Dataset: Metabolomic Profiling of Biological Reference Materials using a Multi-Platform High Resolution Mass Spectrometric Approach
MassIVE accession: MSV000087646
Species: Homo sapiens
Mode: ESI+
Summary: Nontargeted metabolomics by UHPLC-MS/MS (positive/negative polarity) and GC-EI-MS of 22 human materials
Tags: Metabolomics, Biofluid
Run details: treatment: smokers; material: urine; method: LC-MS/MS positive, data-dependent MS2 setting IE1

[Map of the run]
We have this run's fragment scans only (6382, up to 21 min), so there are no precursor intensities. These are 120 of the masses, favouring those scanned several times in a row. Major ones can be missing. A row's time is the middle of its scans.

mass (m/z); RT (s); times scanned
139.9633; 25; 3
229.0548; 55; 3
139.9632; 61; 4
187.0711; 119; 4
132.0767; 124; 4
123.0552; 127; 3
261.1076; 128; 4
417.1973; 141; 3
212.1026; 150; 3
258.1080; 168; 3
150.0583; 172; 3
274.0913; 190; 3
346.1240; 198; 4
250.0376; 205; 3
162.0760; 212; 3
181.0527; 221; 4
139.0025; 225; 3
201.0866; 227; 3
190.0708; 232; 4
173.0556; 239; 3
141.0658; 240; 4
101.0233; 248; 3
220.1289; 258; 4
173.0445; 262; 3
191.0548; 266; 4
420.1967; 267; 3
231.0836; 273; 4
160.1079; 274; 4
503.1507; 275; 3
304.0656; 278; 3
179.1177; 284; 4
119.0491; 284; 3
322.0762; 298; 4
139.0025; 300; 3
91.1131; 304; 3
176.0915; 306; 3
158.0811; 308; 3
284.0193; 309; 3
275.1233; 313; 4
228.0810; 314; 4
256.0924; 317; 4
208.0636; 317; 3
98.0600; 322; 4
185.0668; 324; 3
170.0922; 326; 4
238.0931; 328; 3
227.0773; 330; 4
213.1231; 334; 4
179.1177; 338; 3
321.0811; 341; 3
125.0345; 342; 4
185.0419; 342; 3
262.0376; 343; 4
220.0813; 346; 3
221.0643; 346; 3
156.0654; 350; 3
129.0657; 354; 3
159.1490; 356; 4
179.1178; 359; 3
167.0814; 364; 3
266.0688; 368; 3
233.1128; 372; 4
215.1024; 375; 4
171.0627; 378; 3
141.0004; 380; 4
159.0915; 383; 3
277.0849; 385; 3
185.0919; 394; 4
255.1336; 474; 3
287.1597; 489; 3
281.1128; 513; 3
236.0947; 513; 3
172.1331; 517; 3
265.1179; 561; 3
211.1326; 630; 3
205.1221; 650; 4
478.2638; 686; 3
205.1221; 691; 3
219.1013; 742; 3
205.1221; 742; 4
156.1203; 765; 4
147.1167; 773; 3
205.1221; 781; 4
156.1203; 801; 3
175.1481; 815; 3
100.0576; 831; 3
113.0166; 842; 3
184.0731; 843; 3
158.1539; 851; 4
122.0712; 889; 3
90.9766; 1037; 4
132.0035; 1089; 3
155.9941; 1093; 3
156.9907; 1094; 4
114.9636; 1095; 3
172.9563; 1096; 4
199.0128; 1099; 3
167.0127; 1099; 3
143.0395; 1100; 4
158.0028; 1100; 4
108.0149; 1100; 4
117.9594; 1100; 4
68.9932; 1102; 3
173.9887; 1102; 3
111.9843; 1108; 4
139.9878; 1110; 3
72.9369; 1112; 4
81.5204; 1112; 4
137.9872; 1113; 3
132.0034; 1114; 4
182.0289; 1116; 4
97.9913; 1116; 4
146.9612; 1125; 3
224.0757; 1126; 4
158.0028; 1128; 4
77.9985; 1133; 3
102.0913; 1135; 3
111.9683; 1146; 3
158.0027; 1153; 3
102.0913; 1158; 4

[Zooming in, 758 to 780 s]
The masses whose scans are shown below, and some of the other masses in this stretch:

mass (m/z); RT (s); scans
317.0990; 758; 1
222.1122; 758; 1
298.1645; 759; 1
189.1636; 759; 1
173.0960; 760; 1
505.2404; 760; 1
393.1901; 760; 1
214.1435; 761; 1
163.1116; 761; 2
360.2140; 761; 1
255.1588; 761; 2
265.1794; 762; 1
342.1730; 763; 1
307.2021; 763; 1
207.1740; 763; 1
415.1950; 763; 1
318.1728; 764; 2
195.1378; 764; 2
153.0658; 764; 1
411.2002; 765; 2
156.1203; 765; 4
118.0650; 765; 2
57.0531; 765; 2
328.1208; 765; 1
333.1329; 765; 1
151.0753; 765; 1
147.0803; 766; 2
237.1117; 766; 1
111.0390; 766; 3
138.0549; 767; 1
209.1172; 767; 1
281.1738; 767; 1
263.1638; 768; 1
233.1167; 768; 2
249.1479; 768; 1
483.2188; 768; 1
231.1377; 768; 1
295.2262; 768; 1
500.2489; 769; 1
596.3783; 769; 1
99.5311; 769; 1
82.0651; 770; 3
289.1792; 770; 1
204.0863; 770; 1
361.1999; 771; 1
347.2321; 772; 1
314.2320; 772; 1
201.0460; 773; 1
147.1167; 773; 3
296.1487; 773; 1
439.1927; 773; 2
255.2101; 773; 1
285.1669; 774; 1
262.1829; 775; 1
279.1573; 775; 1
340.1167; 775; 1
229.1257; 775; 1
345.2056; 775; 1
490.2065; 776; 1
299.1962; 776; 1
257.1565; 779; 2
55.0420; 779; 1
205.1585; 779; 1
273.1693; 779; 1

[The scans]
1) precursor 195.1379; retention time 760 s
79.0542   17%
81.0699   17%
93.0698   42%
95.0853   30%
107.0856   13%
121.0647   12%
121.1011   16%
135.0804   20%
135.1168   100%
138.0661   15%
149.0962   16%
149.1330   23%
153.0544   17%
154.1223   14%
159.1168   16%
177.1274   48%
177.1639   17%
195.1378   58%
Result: Ion formula C12H19O2+; adduct and structure open. Estimated probability 1.00. Likely class: Lactones.
Fragment ions: 79.0542 C6H7+; 81.0699 C6H9+; 93.0698 C7H9+; 95.0853 C7H11+; 107.0856 C8H11+ (loss of C4H8O2); 121.0647 C8H9O+ (loss of C4H10O); 121.1011 C9H13+ (loss of C3H6O2); 135.0804 C9H11O+ (loss of C3H8O); 135.1168 C10H15+ (loss of C2H4O2); 149.0962 C10H13O+ (loss of C2H6O); 149.1330 C11H17+ (loss of CH2O2); 159.1168 C12H15+ (loss of 2 H2O); 177.1274 C12H17O+ (loss of H2O); 195.1378 C12H19O2+ (precursor)

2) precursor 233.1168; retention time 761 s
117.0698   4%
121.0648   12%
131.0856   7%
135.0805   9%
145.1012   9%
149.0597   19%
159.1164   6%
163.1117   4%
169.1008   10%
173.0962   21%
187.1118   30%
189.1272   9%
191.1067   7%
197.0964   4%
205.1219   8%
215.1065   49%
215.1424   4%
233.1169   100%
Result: Ion formula C14H17O3+; adduct and structure open. Estimated probability 1.00.
Fragment ions: 117.0698 C9H9+; 121.0648 C8H9O+; 131.0856 C10H11+; 135.0805 C9H11O+ (loss of C5H6O2); 145.1012 C11H13+ (loss of C3H4O3); 149.0597 C9H9O2+ (loss of C5H8O); 159.1164 C12H15+ (loss of C2H2O3); 163.1117 C11H15O+ (loss of C3H2O2); 169.1008 C13H13+ (loss of CH2O2 + H2O); 173.0962 C12H13O+ (loss of C2H4O2); 187.1118 C13H15O+ (loss of CH2O2); 189.1272 C13H17O+ (loss of CO2); 191.1067 C12H15O2+ (loss of C2H2O); 197.0964 C14H13O+ (loss of 2 H2O); 205.1219 C13H17O2+ (loss of CO); 215.1065 C14H15O2+ (loss of H2O); 233.1169 C14H17O3+ (precursor)

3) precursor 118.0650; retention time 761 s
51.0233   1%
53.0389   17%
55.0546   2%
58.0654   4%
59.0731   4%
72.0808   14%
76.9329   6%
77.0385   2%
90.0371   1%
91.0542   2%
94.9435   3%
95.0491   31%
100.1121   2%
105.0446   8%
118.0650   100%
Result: Ion formula C8H8N+; adduct and structure open.

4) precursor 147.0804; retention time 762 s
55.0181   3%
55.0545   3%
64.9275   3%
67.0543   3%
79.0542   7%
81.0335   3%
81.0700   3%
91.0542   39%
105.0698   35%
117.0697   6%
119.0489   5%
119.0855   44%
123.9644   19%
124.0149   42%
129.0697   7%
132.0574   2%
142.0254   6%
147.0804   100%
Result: Ion formula C10H11O+; adduct and structure open. Estimated probability 1.00.
Fragment ions: 55.0181 C3H3O+ (loss of C7H8); 55.0545 C4H7+ (loss of C6H4O); 67.0543 C5H7+ (loss of C5H4O); 79.0542 C6H7+ (loss of C4H4O); 81.0335 C5H5O+ (loss of C5H6); 81.0700 C6H9+ (loss of C4H2O); 91.0542 C7H7+ (loss of C3H4O); 105.0698 C8H9+ (loss of C2H2O); 117.0697 C9H9+ (loss of CH2O); 119.0489 C8H7O+ (loss of C2H4); 119.0855 C9H11+ (loss of CO); 129.0697 C10H9+ (loss of H2O); 147.0804 C10H11O+ (precursor)

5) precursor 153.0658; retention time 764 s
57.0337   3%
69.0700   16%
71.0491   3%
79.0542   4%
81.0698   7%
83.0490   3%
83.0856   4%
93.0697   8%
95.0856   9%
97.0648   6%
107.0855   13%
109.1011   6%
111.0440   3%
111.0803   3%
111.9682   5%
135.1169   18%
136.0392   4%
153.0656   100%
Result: Likely formula C7H8N2O2 ([M+H]+, ion C7H9N2O2+).

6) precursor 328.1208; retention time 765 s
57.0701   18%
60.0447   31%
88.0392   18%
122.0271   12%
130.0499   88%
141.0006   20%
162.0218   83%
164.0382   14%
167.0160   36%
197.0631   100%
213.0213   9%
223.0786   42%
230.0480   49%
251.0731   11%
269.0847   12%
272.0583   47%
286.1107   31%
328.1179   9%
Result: Likely formula C15H21NO5S ([M+H]+, ion C15H22NO5S+). Estimated probability 0.98.
Ranked candidates for C15H21NO5S [M+H]+: CC(=O)NC(CSc1cc(O)c(C(C)(C)C)cc1O)C(=O)O (in silico) 9%; CC(=O)NC(CSc1c(O)ccc(O)c1C(C)(C)C)C(=O)O (in silico) 3%; other 88%
Fragment ions: 57.0701 C4H9+; 60.0447 C2H6NO+; 88.0392 C3H6NO2+; 122.0271 C3H8NO2S+; 130.0499 C5H8NO3+; 141.0006 C6H5O2S+; 162.0218 C5H8NO3S+; 164.0382 C5H10NO3S+; 167.0160 C8H7O2S+; 197.0631 C10H13O2S+; 213.0213 C9H9O4S+; 223.0786 C12H15O2S+; 230.0480 C9H12NO4S+ (loss of C6H10O); 251.0731 C13H15O3S+ (loss of C2H7NO2); 269.0847 C13H17O4S+ (loss of C2H5NO); 272.0583 C11H14NO5S+ (loss of C4H8); 286.1107 C13H20NO4S+ (loss of C2H2O); 328.1179 C15H22NO5S+ (precursor)

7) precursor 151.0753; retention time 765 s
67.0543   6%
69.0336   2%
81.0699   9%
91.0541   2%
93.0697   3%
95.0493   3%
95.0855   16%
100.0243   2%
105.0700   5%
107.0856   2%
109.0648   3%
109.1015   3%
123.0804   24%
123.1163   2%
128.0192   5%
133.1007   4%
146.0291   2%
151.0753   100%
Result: Ion formula C9H11O2+; adduct and structure open. Possibly formed in the source. Estimated probability 1.00.
Fragment ions: 67.0543 C5H7+ (loss of C4H4O2); 69.0336 C4H5O+ (loss of C5H6O); 81.0699 C6H9+ (loss of C3H2O2); 91.0541 C7H7+ (loss of C2H4O2); 93.0697 C7H9+ (loss of C2H2O2); 95.0493 C6H7O+ (loss of C3H4O); 95.0855 C7H11+ (loss of C2O2); 105.0700 C8H9+ (loss of CH2O2); 107.0856 C8H11+ (loss of CO2); 109.0648 C7H9O+ (loss of C2H2O); 123.0804 C8H11O+ (loss of CO); 151.0753 C9H11O2+ (precursor)

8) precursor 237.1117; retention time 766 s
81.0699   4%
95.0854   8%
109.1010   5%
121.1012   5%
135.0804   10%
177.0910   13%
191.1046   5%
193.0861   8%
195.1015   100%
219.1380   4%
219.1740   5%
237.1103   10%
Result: Ion formula C13H17O4+; adduct and structure open. Estimated probability 0.99.
Fragment ions: 81.0699 C6H9+; 95.0854 C7H11+; 109.1010 C8H13+; 121.1012 C9H13+; 135.0804 C9H11O+; 177.0910 C11H13O2+ (loss of C2H4O2); 193.0861 C11H13O3+ (loss of C2H4O); 195.1015 C11H15O3+ (loss of C2H2O); 237.1103 C13H17O4+ (precursor)

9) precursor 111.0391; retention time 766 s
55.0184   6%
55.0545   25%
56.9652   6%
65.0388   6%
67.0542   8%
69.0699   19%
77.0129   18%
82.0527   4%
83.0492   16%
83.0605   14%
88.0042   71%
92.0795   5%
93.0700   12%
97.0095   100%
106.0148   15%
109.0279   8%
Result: Not annotated.

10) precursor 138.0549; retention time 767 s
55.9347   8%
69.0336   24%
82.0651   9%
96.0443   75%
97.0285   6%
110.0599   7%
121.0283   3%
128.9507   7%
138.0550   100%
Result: Ion formula C7H8NO2+; adduct and structure open. Possibly formed in the source. Estimated probability 1.00.
Fragment ions: 69.0336 C4H5O+ (loss of C3H3NO); 82.0651 C5H8N+ (loss of C2O2); 96.0443 C5H6NO+ (loss of C2H2O); 97.0285 C5H5O2+ (loss of C2H3N); 110.0599 C6H8NO+ (loss of CO); 121.0283 C7H5O2+ (loss of NH3); 138.0550 C7H8NO2+ (precursor)

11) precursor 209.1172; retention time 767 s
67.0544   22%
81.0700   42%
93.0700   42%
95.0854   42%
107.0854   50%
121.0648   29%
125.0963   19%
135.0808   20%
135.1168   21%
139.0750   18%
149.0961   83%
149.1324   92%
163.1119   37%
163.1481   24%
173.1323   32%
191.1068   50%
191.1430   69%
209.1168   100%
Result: Ion formula C12H17O3+; adduct and structure open. Estimated probability 0.99.
Fragment ions: 67.0544 C5H7+; 81.0700 C6H9+; 93.0700 C7H9+; 95.0854 C7H11+; 107.0854 C8H11+; 121.0648 C8H9O+ (loss of C4H8O2); 125.0963 C8H13O+ (loss of C4H4O2); 135.0808 C9H11O+ (loss of C3H6O2); 135.1168 C10H15+ (loss of C2H2O3); 139.0750 C8H11O2+ (loss of C4H6O); 149.0961 C10H13O+ (loss of C2H4O2); 163.1119 C11H15O+ (loss of CH2O2); 191.1068 C12H15O2+ (loss of H2O); 209.1168 C12H17O3+ (precursor)

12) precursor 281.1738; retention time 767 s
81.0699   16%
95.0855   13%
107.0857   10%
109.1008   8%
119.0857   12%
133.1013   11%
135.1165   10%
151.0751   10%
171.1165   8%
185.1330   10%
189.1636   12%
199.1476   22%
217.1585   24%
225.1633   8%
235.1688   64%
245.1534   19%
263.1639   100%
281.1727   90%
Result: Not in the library, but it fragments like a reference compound (C=CC1(C)CC(O)C2(CCC3C(C)(C(=O)O)CCCC3(C)C2=O)C1) offset by -54.0470 = -C4H6. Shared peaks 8, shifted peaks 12. Formula C16H24O4, [M+H]+. Treat the relationship as a lead only.
Fragment ions: 81.0699 C6H9+; 95.0855 C7H11+; 107.0857 C8H11+; 109.1008 C8H13+; 119.0857 C9H11+; 133.1013 C10H13+; 135.1165 C10H15+; 171.1165 C13H15+; 189.1636 C14H21+ (loss of C2H4O4); 199.1476 C15H19+; 217.1585 C15H21O+ (loss of CH2O2 + H2O); 235.1688 C15H23O2+ (loss of CH2O2); 245.1534 C16H21O2+ (loss of 2 H2O); 263.1639 C16H23O3+ (loss of H2O); 281.1727 C16H25O4+ (precursor)

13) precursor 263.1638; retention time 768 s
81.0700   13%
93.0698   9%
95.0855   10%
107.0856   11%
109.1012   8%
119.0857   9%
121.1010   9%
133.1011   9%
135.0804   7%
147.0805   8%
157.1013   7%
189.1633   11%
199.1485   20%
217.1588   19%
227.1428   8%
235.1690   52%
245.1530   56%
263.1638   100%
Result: Appears at about the same time as scan 12, and together they fit one molecule, C16H24O4, as [M+H]+ there and [M+H-H2O]+ here. That would make the ion C16H23O3+.
Fragment ions: 81.0700 C6H9+; 93.0698 C7H9+; 95.0855 C7H11+; 107.0856 C8H11+; 109.1012 C8H13+; 119.0857 C9H11+; 121.1010 C9H13+; 133.1011 C10H13+; 135.0804 C9H11O+; 147.0805 C10H11O+; 157.1013 C12H13+; 189.1633 C14H21+ (loss of C2H2O3); 199.1485 C15H19+ (loss of CH2O2 + H2O); 217.1588 C15H21O+ (loss of CH2O2); 227.1428 C16H19O+ (loss of 2 H2O); 235.1690 C15H23O2+ (loss of CO); 245.1530 C16H21O2+ (loss of H2O); 263.1638 C16H23O3+ (precursor)

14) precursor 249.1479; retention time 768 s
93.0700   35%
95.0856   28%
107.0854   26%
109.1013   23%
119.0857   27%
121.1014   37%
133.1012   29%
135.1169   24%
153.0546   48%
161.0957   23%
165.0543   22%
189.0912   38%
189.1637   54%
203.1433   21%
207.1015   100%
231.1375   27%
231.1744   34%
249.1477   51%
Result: Ion formula C15H21O3+; adduct and structure open. Estimated probability 0.99.
Fragment ions: 93.0700 C7H9+; 95.0856 C7H11+; 107.0854 C8H11+; 109.1013 C8H13+; 119.0857 C9H11+; 121.1014 C9H13+; 133.1012 C10H13+; 135.1169 C10H15+; 153.0546 C8H9O3+ (loss of C7H12); 161.0957 C11H13O+ (loss of C4H8O2); 165.0543 C9H9O3+ (loss of C6H12); 189.0912 C12H13O2+ (loss of C3H8O); 203.1433 C14H19O+ (loss of CH2O2); 207.1015 C12H15O3+ (loss of C3H6); 231.1375 C15H19O2+ (loss of H2O); 249.1477 C15H21O3+ (precursor)

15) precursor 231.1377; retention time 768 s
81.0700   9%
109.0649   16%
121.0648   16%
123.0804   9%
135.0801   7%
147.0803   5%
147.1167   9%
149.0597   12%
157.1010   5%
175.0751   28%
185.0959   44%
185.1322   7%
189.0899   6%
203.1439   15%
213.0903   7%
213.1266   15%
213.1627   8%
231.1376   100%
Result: Ion formula C15H19O2+; adduct and structure open. Estimated probability 0.99.
Fragment ions: 81.0700 C6H9+; 109.0649 C7H9O+; 121.0648 C8H9O+; 123.0804 C8H11O+; 135.0801 C9H11O+ (loss of C6H8O); 147.0803 C10H11O+ (loss of C5H8O); 147.1167 C11H15+ (loss of C4H4O2); 149.0597 C9H9O2+ (loss of C6H10); 157.1010 C12H13+ (loss of C3H6O2); 175.0751 C11H11O2+ (loss of C4H8); 185.0959 C13H13O+ (loss of C2H6O); 185.1322 C14H17+ (loss of CH2O2); 203.1439 C14H19O+ (loss of CO); 213.1266 C15H17O+ (loss of H2O); 231.1376 C15H19O2+ (precursor)

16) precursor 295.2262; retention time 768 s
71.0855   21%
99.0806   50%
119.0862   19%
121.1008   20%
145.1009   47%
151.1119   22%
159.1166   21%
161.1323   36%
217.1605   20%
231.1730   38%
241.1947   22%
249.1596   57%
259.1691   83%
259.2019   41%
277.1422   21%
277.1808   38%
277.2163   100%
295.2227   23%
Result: Likely formula C18H30O3 ([M+H]+, ion C18H31O3+). Estimated probability 0.86.
Fragment ions: 71.0855 C5H11+; 99.0806 C6H11O+; 119.0862 C9H11+; 121.1008 C9H13+; 145.1009 C11H13+; 151.1119 C10H15O+; 159.1166 C12H15+; 161.1323 C12H17+; 241.1947 C18H25+ (loss of 3 H2O); 277.2163 C18H29O2+ (loss of H2O)

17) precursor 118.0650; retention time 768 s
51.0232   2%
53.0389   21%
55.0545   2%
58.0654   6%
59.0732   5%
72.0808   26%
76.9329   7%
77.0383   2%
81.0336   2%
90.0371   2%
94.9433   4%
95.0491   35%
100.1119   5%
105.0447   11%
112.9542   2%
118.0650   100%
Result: Ion formula C8H8N+; adduct and structure open.

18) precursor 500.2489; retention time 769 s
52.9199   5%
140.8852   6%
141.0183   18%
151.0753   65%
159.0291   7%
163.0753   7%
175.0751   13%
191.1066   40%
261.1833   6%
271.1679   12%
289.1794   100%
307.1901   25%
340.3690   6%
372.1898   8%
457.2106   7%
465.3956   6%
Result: Likely formula C24H34O10 ([M+NH4]+, ion C24H38NO10+). Estimated probability 0.96.
Fragment ions: 141.0183 C6H5O4+; 151.0753 C9H11O2+; 159.0291 C6H7O5+; 163.0753 C10H11O2+; 175.0751 C11H11O2+; 191.1066 C12H15O2+; 289.1794 C18H25O3+; 307.1901 C18H27O4+

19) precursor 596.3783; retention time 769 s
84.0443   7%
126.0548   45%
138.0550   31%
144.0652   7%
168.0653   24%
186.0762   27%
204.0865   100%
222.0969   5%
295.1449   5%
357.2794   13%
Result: Tentatively CC(=O)NC1C(OC2CC3C4CCC(C(C)CCC(=O)O)C4(C)CCC3C3(C)CCC(O)CC23)OC(CO)C(O)C1O or a related isomer (C32H53NO9, [M+H]+). Estimated probability 0.52. Likely class: Steroids and steroid derivatives.
Ranked candidates for C32H53NO9 [M+H]+: CC(=O)NC1C(OC2CC3C4CCC(C(C)CCC(=O)O)C4(C)CCC3C3(C)CCC(O)CC23)OC(CO)C(O)C1O 9%; CC(=O)NC1C(OC2CCC3(C)C(C2)CC(O)C2C3CCC3(C)C(C(C)CCC(=O)O)CCC23)OC(CO)C(O)C1O 8%; CC(=O)NC1C(OC2CC3CC(O)CCC3(C)C3CCC4(C)C(C(C)CCC(=O)O)CCC4C23)OC(CO)C(O)C1O 5%; CC(=O)NC1C(OC2CCC3(C)C(CCC4C3CC(O)C3(C)C(C(C)CCC(=O)O)CCC43)C2)OC(CO)C(O)C1O 5%; CC(=O)NC1C(OC2CCC3(C)C(C2)C(O)CC2C4CCC(C(C)CCC(=O)O)C4(C)CCC23)OC(CO)C(O)C1O 4%; other 69%
Fragment ions: 84.0443 C4H6NO+; 126.0548 C6H8NO2+; 138.0550 C7H8NO2+; 144.0652 C6H10NO3+; 168.0653 C8H10NO3+; 186.0762 C8H12NO4+; 204.0865 C8H14NO5+; 222.0969 C8H16NO6+; 357.2794 C24H37O2+

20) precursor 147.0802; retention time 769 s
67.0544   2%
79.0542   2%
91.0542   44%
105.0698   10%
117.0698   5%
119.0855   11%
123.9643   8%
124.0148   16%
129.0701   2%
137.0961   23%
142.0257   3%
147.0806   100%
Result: Ion formula C10H11O+; adduct and structure open. Estimated probability 1.00.
Fragment ions: 67.0544 C5H7+ (loss of C5H4O); 79.0542 C6H7+ (loss of C4H4O); 91.0542 C7H7+ (loss of C3H4O); 105.0698 C8H9+ (loss of C2H2O); 117.0698 C9H9+ (loss of CH2O); 119.0855 C9H11+ (loss of CO); 129.0701 C10H9+ (loss of H2O); 147.0806 C10H11O+ (precursor)

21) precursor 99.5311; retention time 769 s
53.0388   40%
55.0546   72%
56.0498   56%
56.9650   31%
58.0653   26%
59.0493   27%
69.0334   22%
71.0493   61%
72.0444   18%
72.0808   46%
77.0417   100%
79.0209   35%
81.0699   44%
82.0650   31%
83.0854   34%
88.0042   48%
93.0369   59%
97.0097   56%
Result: Unassigned.

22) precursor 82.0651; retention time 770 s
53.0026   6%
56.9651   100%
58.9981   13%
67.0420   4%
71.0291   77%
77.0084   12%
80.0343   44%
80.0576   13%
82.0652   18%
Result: Ion formula C5H8N+; adduct and structure open. Another ion of the same compound would help confirm this. Some main peaks are unassigned, so the spectrum may be mixed.

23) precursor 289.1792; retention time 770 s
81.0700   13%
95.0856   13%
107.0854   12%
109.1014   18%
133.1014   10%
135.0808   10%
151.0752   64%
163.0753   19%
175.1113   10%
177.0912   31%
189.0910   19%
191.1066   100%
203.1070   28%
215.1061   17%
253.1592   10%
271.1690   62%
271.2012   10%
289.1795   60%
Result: Ion formula C18H25O3+; adduct and structure open. Estimated probability 0.99.
Fragment ions: 81.0700 C6H9+; 95.0856 C7H11+; 107.0854 C8H11+; 109.1014 C8H13+; 133.1014 C10H13+; 135.0808 C9H11O+; 151.0752 C9H11O2+; 163.0753 C10H11O2+; 175.1113 C12H15O+; 177.0912 C11H13O2+; 189.0910 C12H13O2+; 191.1066 C12H15O2+ (loss of C6H10O); 203.1070 C13H15O2+ (loss of C5H10O); 215.1061 C14H15O2+ (loss of C4H10O); 253.1592 C18H21O+ (loss of 2 H2O); 271.1690 C18H23O2+ (loss of H2O); 289.1795 C18H25O3+ (precursor)

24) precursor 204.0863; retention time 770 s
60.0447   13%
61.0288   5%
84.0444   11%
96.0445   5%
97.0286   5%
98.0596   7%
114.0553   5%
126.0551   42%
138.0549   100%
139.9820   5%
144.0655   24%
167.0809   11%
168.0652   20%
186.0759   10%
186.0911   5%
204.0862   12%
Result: Ion formula C8H14NO5+; adduct and structure open. Estimated probability 1.00. Likely class: Organooxygen compounds.
Fragment ions: 60.0447 C2H6NO+; 61.0288 C2H5O2+; 84.0444 C4H6NO+; 96.0445 C5H6NO+; 97.0286 C5H5O2+; 98.0596 C5H8NO+; 114.0553 C5H8NO2+ (loss of C3H6O3); 126.0551 C6H8NO2+ (loss of C2H6O3); 138.0549 C7H8NO2+; 144.0655 C6H10NO3+ (loss of C2H4O2); 168.0652 C8H10NO3+ (loss of 2 H2O); 186.0759 C8H12NO4+ (loss of H2O); 204.0862 C8H14NO5+ (precursor)

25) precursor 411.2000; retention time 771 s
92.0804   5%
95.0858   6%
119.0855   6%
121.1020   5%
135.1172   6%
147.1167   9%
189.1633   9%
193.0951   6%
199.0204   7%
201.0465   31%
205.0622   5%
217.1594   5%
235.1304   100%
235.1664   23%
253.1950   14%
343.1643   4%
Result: Fragments with one fitting formula: 147.1167 C11H15+, 135.1172 C10H15+, 119.0855 C9H11+, 95.0858 C7H11+.

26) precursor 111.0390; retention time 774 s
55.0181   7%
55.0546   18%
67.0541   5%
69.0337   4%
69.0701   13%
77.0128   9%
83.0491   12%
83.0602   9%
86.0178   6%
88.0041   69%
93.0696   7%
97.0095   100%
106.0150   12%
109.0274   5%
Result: Unassigned.

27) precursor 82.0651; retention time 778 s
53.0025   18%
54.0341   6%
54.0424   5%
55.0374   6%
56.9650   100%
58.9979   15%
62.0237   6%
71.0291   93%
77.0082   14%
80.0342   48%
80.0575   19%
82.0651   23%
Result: Tentative composition C5H8N+. Possibly formed in the source. Some main peaks are unassigned, so the spectrum may be mixed.

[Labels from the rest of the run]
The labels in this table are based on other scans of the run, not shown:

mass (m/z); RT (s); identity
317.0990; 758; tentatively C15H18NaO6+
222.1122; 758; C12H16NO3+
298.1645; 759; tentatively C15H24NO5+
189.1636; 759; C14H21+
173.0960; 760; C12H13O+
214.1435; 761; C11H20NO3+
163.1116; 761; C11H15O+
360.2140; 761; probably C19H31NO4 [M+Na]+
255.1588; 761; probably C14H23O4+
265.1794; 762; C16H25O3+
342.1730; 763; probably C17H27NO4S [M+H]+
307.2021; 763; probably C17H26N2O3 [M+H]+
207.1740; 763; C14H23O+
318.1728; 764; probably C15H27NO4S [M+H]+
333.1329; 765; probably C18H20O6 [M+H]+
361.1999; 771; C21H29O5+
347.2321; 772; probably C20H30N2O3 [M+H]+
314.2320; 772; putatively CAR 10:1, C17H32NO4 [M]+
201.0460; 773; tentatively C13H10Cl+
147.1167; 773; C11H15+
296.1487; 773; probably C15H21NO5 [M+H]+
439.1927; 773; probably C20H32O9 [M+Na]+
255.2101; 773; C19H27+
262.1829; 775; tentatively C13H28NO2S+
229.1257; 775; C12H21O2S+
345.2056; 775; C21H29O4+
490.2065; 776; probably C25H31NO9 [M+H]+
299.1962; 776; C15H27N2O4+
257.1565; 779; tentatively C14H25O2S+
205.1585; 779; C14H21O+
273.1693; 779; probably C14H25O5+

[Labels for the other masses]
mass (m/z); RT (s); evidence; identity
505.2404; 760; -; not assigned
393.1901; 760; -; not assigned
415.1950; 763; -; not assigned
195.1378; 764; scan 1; C12H19O2+
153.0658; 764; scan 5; probably C7H8N2O2 [M+H]+
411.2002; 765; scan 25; not assigned
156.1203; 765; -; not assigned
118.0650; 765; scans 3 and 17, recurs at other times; probably C8H8N+ (perhaps background, or a peak's tail)
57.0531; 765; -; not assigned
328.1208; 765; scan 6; probably C15H21NO5S [M+H]+
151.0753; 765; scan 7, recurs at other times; C9H11O2+ (perhaps background, or a peak's tail)
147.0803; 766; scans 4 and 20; C10H11O+
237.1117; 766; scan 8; C13H17O4+
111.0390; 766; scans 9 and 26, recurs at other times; not assigned (perhaps background, or a peak's tail)
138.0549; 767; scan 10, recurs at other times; C7H8NO2+ (perhaps background, or a peak's tail)
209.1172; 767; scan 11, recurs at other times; C12H17O3+ (perhaps background, or a peak's tail)
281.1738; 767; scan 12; probably C16H24O4 [M+H]+
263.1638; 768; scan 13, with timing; probably [M+H-H2O]+ of the molecule that gives 281.1738 (C16H24O4)
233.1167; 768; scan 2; C14H17O3+
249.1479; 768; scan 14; C15H21O3+
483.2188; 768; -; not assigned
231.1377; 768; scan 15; C15H19O2+
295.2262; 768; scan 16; probably C18H30O3 [M+H]+
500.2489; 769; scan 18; probably C24H34O10 [M+NH4]+
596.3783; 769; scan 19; tentatively CC(=O)NC1C(OC2CC3C4CCC(C(C)CCC(=O)O)C4(C)CCC3C3(C)CCC(O)CC23)OC(CO)C(O)C1O or an isomer, C32H53NO9 [M+H]+
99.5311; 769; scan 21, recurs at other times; not assigned (perhaps background, or a peak's tail)
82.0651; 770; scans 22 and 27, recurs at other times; probably C5H8N+ (the spectrum may be mixed) (perhaps background, or a peak's tail)
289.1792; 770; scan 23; C18H25O3+
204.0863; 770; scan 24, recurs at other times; C8H14NO5+ (perhaps background, or a peak's tail)
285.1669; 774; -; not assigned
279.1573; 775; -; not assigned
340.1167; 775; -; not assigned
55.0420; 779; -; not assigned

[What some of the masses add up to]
- At 767 s, 2 masses probably come from one molecule, C16H24O4: 281.1738 [M+H]+ and 263.1638 [M+H-H2O]+.